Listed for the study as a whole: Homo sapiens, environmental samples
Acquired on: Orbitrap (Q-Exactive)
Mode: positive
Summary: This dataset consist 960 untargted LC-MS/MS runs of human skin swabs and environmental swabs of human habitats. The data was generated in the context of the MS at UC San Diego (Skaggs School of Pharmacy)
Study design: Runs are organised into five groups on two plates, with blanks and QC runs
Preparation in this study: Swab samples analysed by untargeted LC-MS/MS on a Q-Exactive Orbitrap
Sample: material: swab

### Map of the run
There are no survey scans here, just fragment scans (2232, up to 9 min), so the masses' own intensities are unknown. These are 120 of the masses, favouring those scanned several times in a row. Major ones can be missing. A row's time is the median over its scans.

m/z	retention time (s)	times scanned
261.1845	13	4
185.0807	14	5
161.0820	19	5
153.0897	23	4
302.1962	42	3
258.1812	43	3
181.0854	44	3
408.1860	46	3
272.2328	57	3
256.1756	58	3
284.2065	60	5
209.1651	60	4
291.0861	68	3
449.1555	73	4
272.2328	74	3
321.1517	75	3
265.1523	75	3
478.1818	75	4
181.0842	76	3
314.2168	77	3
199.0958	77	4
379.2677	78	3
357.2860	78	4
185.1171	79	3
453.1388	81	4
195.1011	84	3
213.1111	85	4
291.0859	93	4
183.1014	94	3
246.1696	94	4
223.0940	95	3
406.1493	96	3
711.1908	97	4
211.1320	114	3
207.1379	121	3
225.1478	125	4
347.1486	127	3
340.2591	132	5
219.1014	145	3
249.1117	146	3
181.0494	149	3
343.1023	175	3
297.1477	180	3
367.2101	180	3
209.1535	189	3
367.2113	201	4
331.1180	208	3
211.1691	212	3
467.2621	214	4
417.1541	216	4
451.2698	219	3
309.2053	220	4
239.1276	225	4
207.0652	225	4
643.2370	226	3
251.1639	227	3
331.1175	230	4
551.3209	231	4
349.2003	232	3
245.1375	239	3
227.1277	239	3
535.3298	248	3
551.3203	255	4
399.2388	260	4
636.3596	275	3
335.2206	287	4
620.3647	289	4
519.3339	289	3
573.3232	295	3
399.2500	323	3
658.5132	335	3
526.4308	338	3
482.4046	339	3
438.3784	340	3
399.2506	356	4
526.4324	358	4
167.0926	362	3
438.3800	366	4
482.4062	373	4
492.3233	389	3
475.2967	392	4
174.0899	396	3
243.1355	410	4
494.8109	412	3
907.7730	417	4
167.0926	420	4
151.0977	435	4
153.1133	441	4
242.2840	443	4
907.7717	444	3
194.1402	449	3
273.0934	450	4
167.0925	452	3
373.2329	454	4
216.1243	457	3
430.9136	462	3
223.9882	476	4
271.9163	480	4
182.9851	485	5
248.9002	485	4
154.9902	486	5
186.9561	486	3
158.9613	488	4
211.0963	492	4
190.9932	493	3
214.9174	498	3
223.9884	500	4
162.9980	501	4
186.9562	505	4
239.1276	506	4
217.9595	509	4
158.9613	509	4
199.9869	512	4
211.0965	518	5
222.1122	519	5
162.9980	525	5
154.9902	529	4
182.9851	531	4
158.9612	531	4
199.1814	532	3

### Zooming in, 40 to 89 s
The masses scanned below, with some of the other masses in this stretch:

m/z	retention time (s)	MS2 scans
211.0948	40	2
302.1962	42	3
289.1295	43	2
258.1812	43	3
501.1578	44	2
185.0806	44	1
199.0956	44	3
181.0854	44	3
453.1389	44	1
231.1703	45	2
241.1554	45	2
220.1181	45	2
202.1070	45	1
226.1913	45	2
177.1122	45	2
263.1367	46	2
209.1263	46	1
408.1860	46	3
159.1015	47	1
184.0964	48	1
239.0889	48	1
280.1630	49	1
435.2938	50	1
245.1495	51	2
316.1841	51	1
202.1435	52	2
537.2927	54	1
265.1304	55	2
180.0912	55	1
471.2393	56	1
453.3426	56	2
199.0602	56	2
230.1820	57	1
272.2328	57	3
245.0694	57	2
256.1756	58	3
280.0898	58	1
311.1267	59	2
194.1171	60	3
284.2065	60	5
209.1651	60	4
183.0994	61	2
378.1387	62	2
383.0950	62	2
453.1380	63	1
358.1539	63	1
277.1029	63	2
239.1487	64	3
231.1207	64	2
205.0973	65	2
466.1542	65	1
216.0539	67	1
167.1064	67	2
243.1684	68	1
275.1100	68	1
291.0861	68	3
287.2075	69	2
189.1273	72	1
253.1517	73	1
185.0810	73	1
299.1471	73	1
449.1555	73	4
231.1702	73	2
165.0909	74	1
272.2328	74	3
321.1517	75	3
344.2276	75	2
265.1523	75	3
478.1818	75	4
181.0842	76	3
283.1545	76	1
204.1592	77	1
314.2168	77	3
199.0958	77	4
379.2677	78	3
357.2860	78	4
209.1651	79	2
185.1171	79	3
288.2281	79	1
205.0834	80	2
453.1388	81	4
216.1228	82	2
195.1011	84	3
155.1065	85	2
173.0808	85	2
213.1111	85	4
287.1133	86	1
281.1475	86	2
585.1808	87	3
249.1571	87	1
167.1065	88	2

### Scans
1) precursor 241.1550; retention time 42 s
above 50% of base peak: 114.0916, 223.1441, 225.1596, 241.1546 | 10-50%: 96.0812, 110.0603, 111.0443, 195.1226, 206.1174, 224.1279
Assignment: Composition C12H21N2O3+; not identified further. Estimated probability 0.92.
Peaks: 96.0812 C6H10N+; 110.0603 C6H8NO+; 111.0443 C6H7O2+; 114.0916 C6H12NO+; 206.1174 C12H16NO2+; 223.1441 C12H19N2O2+; 224.1279 C12H18NO3+; 241.1546 precursor

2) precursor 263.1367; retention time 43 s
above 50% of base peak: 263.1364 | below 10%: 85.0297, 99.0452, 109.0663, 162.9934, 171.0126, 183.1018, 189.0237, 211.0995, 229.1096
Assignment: Tentative composition C12H20N2NaO3+. This ion alone may not settle the call.

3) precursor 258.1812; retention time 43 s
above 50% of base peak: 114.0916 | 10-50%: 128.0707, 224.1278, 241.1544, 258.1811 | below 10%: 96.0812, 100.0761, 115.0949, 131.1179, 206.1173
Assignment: Composition C12H24N3O3+; not identified further. Estimated probability 1.00. Class: Fatty Acyls.
Peaks: 96.0812 C6H10N+; 100.0761 C5H10NO+; 114.0916 C6H12NO+; 128.0707 C6H10NO2+; 131.1179 C6H15N2O+; 241.1544 C12H21N2O3+; 258.1811 precursor

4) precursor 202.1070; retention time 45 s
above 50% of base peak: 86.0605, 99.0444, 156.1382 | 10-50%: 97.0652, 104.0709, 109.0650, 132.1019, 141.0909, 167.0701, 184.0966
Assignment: Composition C9H16NO4+; not identified further. May be an in-source fragment. Estimated probability 1.00.
Peaks: 86.0605 C4H8NO+; 97.0652 C6H9O+; 99.0444 C5H7O2+; 104.0709 C4H10NO2+; 109.0650 C7H9O+; 132.1019 C6H14NO2+; 141.0909 C8H13O2+; 167.0701 C9H11O3+; 184.0966 C9H14NO3+

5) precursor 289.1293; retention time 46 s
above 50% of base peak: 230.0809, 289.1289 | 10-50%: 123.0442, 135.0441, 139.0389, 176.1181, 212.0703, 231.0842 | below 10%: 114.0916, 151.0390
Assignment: C14H17N4O3+; most likely C14H16N4O3 as [M+H]+. No structure assigned. Estimated probability 0.77.
Peaks: 114.0916 C6H12NO+; 123.0442 C7H7O2+; 135.0441 C8H7O2+; 139.0389 C7H7O3+; 151.0390 C8H7O3+; 176.1181 C10H14N3+; 212.0703 C13H10NO2+; 230.0809 C13H12NO3+; 289.1289 precursor

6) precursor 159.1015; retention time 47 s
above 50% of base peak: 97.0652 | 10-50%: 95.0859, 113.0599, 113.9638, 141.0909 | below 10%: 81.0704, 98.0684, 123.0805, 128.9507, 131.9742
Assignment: C8H15O3+; most likely C8H14O3 as [M+H]+. No structure assigned. Estimated probability 0.91.
Peaks: 81.0704 C6H9+; 95.0859 C7H11+; 97.0652 C6H9O+; 113.0599 C6H9O2+; 141.0909 C8H13O2+

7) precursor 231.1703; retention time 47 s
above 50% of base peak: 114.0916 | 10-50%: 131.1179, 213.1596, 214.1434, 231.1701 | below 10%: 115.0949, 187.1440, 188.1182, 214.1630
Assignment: Composition C11H23N2O3+; not identified further. Estimated probability 0.96.
Peaks: 114.0916 C6H12NO+; 131.1179 C6H15N2O+; 187.1440 C9H19N2O2+; 213.1596 C11H21N2O2+; 214.1434 C11H20NO3+; 231.1701 precursor
Structure candidates for C11H22N2O3 [M+H]+, most likely first: 6-(5-hydroxypentanoylamino)hexanamide, NC(=O)CCCCCNC(=O)CCCCO (0.25); none of these (0.75)

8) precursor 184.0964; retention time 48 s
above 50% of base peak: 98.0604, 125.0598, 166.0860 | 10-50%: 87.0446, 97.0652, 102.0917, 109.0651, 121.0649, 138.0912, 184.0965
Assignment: Composition C9H14NO3+; not identified further. Estimated probability 1.00.
Peaks: 87.0446 C4H7O2+; 97.0652 C6H9O+; 98.0604 C5H8NO+; 102.0917 C5H12NO+; 109.0651 C7H9O+; 121.0649 C8H9O+; 125.0598 C7H9O2+; 138.0912 C8H12NO+; 166.0860 C9H12NO2+; 184.0965 precursor

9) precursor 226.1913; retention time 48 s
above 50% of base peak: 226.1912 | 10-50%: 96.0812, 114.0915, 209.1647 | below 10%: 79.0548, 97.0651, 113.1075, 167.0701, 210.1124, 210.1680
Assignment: Composition C12H24N3O+; not identified further. Estimated probability 1.00.
Peaks: 79.0548 C6H7+; 96.0812 C6H10N+; 97.0651 C6H9O+; 113.1075 C6H13N2+; 114.0915 C6H12NO+; 209.1647 C12H21N2O+; 226.1912 precursor

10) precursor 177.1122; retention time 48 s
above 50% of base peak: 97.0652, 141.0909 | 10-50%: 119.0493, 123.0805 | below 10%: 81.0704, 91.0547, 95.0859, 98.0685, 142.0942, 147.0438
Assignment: C8H17O4+; most likely C8H16O4 as [M+H]+. No structure assigned. Estimated probability 0.97.
Peaks: 81.0704 C6H9+; 91.0547 C7H7+; 95.0859 C7H11+; 97.0652 C6H9O+; 141.0909 C8H13O2+
Structure candidates for C8H16O4 [M+H]+, most likely first: CC(O)C1(O)CCC(O)OC1C (in silico) (0.18); 2,3-Dihydropyrenophorolic acid, CC(O)CCC(O)CCC(=O)O (0.04); none of these (0.78)

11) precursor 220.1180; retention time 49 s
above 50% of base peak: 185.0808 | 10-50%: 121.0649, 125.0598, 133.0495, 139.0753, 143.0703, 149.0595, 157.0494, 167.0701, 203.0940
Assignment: C9H18NO5+; most likely C9H14O5 as [M+NH4]+. No structure assigned. Estimated probability 0.98.
Peaks: 121.0649 C8H9O+; 125.0598 C7H9O2+; 133.0495 C5H9O4+; 139.0753 C8H11O2+; 143.0703 C7H11O3+; 149.0595 C9H9O2+; 157.0494 C7H9O4+; 167.0701 C9H11O3+; 185.0808 C9H13O4+

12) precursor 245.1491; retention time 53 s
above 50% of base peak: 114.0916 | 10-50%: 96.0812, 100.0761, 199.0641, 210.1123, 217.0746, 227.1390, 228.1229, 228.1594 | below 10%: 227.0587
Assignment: C11H21N2O4+; most likely C11H20N2O4 as [M+H]+. No structure assigned. Estimated probability 0.80.
Peaks: 96.0812 C6H10N+; 100.0761 C5H10NO+; 114.0916 C6H12NO+; 210.1123 C11H16NO3+; 227.1390 C11H19N2O3+; 228.1229 C11H18NO4+

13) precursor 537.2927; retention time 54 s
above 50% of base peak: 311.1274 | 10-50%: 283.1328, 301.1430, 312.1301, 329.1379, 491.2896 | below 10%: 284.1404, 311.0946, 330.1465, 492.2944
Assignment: Mass differences fit CH2O2 to 491.2896. Formula candidates: C29H42N2NaO6+, score 0.09. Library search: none.

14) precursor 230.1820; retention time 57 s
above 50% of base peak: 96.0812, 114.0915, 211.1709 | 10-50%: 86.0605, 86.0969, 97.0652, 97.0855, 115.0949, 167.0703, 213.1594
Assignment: No confident formula. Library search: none.

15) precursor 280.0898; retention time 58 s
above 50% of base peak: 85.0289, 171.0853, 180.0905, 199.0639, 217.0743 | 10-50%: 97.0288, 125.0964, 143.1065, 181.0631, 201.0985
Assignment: Low-mass fragments fit 97.0288 C5H5O2+, 85.0289 C4H5O2+. No confident formula. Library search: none.

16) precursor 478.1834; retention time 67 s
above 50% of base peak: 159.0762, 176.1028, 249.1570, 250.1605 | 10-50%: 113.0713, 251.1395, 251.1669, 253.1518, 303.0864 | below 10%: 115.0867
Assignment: Low-mass fragments fit 159.0762 C6H11N2O3+, 115.0867 C5H11N2O+, 113.0713 C5H9N2O+. No confident formula. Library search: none.

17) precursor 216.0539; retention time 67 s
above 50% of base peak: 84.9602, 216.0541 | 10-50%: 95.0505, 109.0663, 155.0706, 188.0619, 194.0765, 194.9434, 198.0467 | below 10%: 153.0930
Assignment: Low-mass fragments fit 155.0706 C8H11O3+. No confident formula. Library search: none.

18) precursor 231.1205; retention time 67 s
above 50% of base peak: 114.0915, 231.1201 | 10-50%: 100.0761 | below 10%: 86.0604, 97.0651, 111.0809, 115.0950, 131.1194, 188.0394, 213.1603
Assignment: Composition C9H20NaO5+; not identified further. This ion alone may not settle the call. Some main peaks are unassigned, so the spectrum may be mixed.

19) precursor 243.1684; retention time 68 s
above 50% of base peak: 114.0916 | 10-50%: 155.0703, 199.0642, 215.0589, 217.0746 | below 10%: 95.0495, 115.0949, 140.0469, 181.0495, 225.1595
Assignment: Low-mass fragments fit 155.0703 C8H11O3+. No confident formula. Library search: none.

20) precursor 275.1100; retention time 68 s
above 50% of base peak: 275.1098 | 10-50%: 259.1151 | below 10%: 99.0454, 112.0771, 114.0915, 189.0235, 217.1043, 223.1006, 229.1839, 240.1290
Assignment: Tentative composition C10H20NaO7+. This scan alone may not settle the call.

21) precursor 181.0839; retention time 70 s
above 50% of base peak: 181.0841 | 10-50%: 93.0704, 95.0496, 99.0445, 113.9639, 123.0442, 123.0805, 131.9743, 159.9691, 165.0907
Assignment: Tentative composition C8H14NaO3+. This spectrum alone may not be enough to confirm it.

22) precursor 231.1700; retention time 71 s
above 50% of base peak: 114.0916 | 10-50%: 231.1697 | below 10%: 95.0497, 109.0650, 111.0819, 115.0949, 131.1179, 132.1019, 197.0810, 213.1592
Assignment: Tentative composition C11H23N2O3+. Estimated probability 0.81.
Peaks: 95.0497 C6H7O+; 109.0650 C7H9O+; 114.0916 C6H12NO+; 131.1179 C6H15N2O+; 132.1019 C6H14NO2+; 213.1592 C11H21N2O2+; 231.1697 precursor

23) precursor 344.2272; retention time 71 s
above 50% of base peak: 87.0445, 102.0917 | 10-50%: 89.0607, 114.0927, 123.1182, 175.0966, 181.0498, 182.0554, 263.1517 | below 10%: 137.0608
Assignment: Composition C14H34NO8+; not identified further. This scan alone may not settle the call. Estimated probability 0.91.
Peaks: 87.0445 C4H7O2+; 89.0607 C4H9O2+; 175.0966 C8H15O4+

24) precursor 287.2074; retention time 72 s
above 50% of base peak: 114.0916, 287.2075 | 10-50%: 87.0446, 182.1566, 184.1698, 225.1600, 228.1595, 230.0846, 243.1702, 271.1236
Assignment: Low-mass fragments fit 114.0916 C6H12NO+, 87.0446 C4H7O2+. No confident formula. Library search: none.

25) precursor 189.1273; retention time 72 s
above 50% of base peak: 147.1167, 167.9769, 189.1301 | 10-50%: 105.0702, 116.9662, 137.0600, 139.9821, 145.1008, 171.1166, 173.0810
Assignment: Mass differences fit H2O to 171.1166, C2H2O to 147.1167. Low-mass fragments fit 171.1166 C13H15+, 147.1167 C11H15+, 145.1008 C11H13+, 105.0702 C8H9+. No confident formula. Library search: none.

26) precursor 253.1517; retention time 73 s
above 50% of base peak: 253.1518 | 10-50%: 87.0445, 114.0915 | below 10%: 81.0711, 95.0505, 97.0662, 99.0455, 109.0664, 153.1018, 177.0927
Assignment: Tentative composition C11H22N2NaO3+. This ion alone may not settle the call.

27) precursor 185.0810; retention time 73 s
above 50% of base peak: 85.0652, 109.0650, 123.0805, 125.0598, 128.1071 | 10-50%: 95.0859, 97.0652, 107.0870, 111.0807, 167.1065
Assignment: C9H13O4+; most likely C9H12O4 as [M+H]+. No structure assigned. Estimated probability 0.74.
Peaks: 85.0652 C5H9O+; 95.0859 C7H11+; 97.0652 C6H9O+; 109.0650 C7H9O+; 111.0807 C7H11O+; 125.0598 C7H9O2+

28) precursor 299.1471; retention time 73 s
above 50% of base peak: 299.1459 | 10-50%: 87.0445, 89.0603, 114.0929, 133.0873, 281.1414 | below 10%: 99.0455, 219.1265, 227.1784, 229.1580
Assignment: Tentative composition C13H24NaO6+. This scan alone may not settle the call.

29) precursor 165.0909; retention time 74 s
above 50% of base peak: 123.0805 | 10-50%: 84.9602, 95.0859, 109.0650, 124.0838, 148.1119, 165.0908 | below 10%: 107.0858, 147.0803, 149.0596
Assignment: C10H13O2+; most likely C10H12O2 as [M+H]+. No structure assigned. Estimated probability 0.83.
Peaks: 95.0859 C7H11+; 107.0858 C8H11+; 109.0650 C7H9O+; 147.0803 C10H11O+; 149.0596 C9H9O2+; 165.0908 precursor

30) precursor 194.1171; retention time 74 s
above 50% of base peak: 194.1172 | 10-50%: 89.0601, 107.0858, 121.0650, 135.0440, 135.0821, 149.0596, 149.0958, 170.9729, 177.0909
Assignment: Composition C11H16NO2+; not identified further. Estimated probability 0.99.
Peaks: 107.0858 C8H11+; 121.0650 C8H9O+; 135.0440 C8H7O2+; 149.0596 C9H9O2+; 149.0958 C10H13O+; 177.0909 C11H13O2+; 194.1172 precursor

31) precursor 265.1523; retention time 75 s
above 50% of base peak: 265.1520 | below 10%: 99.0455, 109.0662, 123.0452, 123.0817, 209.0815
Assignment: Composition C12H22N2NaO3+; not identified further. This ion alone may not settle the call.

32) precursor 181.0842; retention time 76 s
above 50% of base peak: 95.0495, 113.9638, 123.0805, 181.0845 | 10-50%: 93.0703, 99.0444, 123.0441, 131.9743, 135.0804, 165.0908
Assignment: Tentative composition C8H14NaO3+. This spectrum alone may not be enough to confirm it. Estimated probability 0.71.
Peaks: 93.0703 C7H9+; 95.0495 C6H7O+; 99.0444 C5H7O2+; 181.0845 precursor

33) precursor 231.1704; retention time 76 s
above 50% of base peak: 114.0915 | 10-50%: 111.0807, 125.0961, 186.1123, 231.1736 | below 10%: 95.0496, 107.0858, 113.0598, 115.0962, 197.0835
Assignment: Tentative composition C11H23N2O3+. Estimated probability 0.81.
Peaks: 95.0496 C6H7O+; 107.0858 C8H11+; 111.0807 C7H11O+; 113.0598 C6H9O2+; 114.0915 C6H12NO+; 186.1123 C9H16NO3+

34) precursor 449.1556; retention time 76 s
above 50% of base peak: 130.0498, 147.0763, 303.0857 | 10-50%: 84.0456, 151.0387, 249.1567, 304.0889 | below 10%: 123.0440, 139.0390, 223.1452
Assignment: C21H25N2O9+; most likely C21H24N2O9 as [M+H]+. No structure assigned. Estimated probability 0.87.
Peaks: 123.0440 C7H7O2+; 130.0498 C5H8NO3+; 139.0390 C7H7O3+; 147.0763 C5H11N2O3+; 151.0387 C8H7O3+; 223.1452 C12H19N2O2+; 303.0857 C16H15O6+
Structure candidates for C21H24N2O9 [M+H]+, most likely first: NC(=O)CCC(NCc1c(O)cc(O)c2c1OC(c1ccc(O)c(O)c1)C(O)C2)C(=O)O (in silico) (0.15); none of these (0.85)

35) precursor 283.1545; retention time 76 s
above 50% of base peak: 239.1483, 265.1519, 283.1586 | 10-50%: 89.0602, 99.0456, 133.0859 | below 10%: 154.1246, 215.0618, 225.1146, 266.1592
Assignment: Low-mass fragments fit 133.0859 C6H13O3+, 89.0602 C4H9O2+. Possible markers: 133.0859 (polyethylene glycol unit), 89.0602 (polyethylene glycol unit). No confident formula. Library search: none.

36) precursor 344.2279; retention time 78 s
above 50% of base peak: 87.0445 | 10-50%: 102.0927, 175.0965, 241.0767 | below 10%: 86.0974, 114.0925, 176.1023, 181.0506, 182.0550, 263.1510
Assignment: Likely heptaethylene glycol, OCCOCCOCCOCCOCCOCCOCCO (C14H30O8, [M+NH4]+). This scan alone may not settle the call. Estimated probability 0.72.
Peaks: 87.0445 C4H7O2+; 175.0965 C8H15O4+
Structure candidates for C14H30O8 [M+NH4]+, most likely first: heptaethylene glycol, OCCOCCOCCOCCOCCOCCOCCO (0.72); none of these (0.28)

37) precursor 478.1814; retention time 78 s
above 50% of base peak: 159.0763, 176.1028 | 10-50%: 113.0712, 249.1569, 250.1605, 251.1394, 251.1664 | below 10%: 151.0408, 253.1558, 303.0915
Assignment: Low-mass fragments fit 159.0763 C6H11N2O3+, 113.0712 C5H9N2O+. No confident formula. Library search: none.

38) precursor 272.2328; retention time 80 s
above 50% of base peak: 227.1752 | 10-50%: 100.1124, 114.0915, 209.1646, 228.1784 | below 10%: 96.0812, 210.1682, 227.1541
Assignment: Mass differences fit C2H7N to 227.1752. Formula candidates: C14H30N3O2+, score 0.55. Top candidate: [M+H]+ of C14H29N3O2. Under C14H30N3O2+: assigned ions: 227.1752 C12H23N2O2+, 209.1646 C12H21N2O+, 114.0915 C6H12NO+, 100.1124 C6H14N+. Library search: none.

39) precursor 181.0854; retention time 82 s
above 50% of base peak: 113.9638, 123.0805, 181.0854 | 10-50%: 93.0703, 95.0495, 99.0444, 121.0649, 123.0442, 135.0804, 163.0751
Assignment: Tentative composition C10H13O3+. Estimated probability 0.88.
Peaks: 93.0703 C7H9+; 95.0495 C6H7O+; 99.0444 C5H7O2+; 121.0649 C8H9O+; 123.0442 C7H7O2+; 163.0751 C10H11O2+; 181.0854 precursor

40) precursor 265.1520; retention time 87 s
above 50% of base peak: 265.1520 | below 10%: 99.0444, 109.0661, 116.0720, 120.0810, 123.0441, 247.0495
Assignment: Composition C12H22N2NaO3+; not identified further. This ion alone may not settle the call. Estimated probability 0.96.
Peaks: 99.0444 C5H7O2+; 120.0810 C8H10N+; 123.0441 C7H7O2+; 265.1520 precursor

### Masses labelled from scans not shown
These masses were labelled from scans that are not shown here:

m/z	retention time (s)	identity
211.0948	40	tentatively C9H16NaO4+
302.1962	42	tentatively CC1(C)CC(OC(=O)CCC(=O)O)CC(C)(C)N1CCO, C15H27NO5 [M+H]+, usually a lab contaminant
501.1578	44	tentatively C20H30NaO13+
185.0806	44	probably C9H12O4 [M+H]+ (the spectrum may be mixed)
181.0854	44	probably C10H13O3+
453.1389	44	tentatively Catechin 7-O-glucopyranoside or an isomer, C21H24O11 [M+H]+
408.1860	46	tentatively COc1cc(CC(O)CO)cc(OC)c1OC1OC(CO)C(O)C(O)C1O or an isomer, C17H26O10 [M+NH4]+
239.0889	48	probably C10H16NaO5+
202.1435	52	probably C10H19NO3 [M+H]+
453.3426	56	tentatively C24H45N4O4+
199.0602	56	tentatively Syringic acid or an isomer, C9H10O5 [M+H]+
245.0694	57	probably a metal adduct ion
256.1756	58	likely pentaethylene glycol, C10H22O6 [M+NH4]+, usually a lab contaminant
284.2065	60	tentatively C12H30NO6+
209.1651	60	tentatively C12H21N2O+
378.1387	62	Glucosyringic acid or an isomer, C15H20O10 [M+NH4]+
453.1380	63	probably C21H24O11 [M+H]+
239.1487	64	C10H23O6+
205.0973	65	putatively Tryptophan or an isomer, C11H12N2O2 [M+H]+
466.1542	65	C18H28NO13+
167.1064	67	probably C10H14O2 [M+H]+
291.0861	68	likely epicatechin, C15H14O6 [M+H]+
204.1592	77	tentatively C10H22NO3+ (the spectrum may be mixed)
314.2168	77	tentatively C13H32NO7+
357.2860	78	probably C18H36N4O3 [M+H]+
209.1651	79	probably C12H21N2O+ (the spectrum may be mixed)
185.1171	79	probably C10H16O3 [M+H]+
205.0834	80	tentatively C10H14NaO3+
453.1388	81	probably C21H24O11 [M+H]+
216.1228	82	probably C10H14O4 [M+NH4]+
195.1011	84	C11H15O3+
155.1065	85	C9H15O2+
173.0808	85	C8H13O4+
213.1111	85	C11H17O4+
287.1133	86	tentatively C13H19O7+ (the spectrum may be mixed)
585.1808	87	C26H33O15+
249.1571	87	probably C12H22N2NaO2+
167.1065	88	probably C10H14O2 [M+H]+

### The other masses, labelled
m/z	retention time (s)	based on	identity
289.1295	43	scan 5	probably C14H16N4O3 [M+H]+
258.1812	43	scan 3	C12H24N3O3+
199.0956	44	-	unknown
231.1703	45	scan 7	C11H23N2O3+
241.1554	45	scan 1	C12H21N2O3+
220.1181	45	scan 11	probably C9H14O5 [M+NH4]+
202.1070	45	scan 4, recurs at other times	C9H16NO4+ (perhaps background, or a peak's tail)
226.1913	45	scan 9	C12H24N3O+
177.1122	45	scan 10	probably C8H16O4 [M+H]+
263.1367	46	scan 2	tentatively C12H20N2NaO3+
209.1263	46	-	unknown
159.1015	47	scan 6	probably C8H14O3 [M+H]+
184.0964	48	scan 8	C9H14NO3+
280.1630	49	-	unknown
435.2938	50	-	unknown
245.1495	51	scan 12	probably C11H20N2O4 [M+H]+
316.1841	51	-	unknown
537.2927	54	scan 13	unknown
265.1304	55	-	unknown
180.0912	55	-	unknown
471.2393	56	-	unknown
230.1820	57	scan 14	unknown
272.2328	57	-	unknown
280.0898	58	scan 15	unknown
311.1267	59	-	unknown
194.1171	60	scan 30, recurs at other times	C11H16NO2+ (perhaps background, or a peak's tail)
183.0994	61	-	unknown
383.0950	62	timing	probably [M+Na]+ of the molecule that gives 378.1387 (Glucosyringic acid or an isomer)
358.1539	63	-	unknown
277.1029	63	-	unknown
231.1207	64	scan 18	probably C9H20NaO5+ (the spectrum may be mixed)
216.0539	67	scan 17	unknown
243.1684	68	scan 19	unknown
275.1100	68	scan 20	tentatively C10H20NaO7+
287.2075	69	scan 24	unknown
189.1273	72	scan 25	unknown
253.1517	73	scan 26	tentatively C11H22N2NaO3+
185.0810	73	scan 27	probably C9H12O4 [M+H]+
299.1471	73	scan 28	tentatively C13H24NaO6+
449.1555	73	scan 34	probably C21H24N2O9 [M+H]+
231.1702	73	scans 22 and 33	tentatively C11H23N2O3+
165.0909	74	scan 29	probably C10H12O2 [M+H]+
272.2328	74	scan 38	unknown
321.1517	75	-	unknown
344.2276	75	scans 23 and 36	likely heptaethylene glycol, C14H30O8 [M+NH4]+, usually a lab contaminant
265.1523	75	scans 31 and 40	probably C12H22N2NaO3+
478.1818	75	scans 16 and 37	unknown
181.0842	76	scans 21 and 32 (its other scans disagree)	tentatively C8H14NaO3+
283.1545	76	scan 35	unknown
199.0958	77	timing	probably [M+H]+ of the molecule that gives 216.1228 (C10H14O4)
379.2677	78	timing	probably [M+Na]+ of the molecule that gives 357.2860 (C18H36N4O3)
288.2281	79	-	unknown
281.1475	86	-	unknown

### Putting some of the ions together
- At 62 s, 2 masses probably come from one molecule, Glucosyringic acid or an isomer (C15H20O10): 378.1387 [M+NH4]+ and 383.0950 [M+Na]+.
- At 78 s, 2 masses probably come from one molecule, C18H36N4O3: 357.2860 [M+H]+ and 379.2677 [M+Na]+.
- At 82 s, 2 masses probably come from one molecule, C10H14O4: 216.1228 [M+NH4]+ and 199.0958 [M+H]+.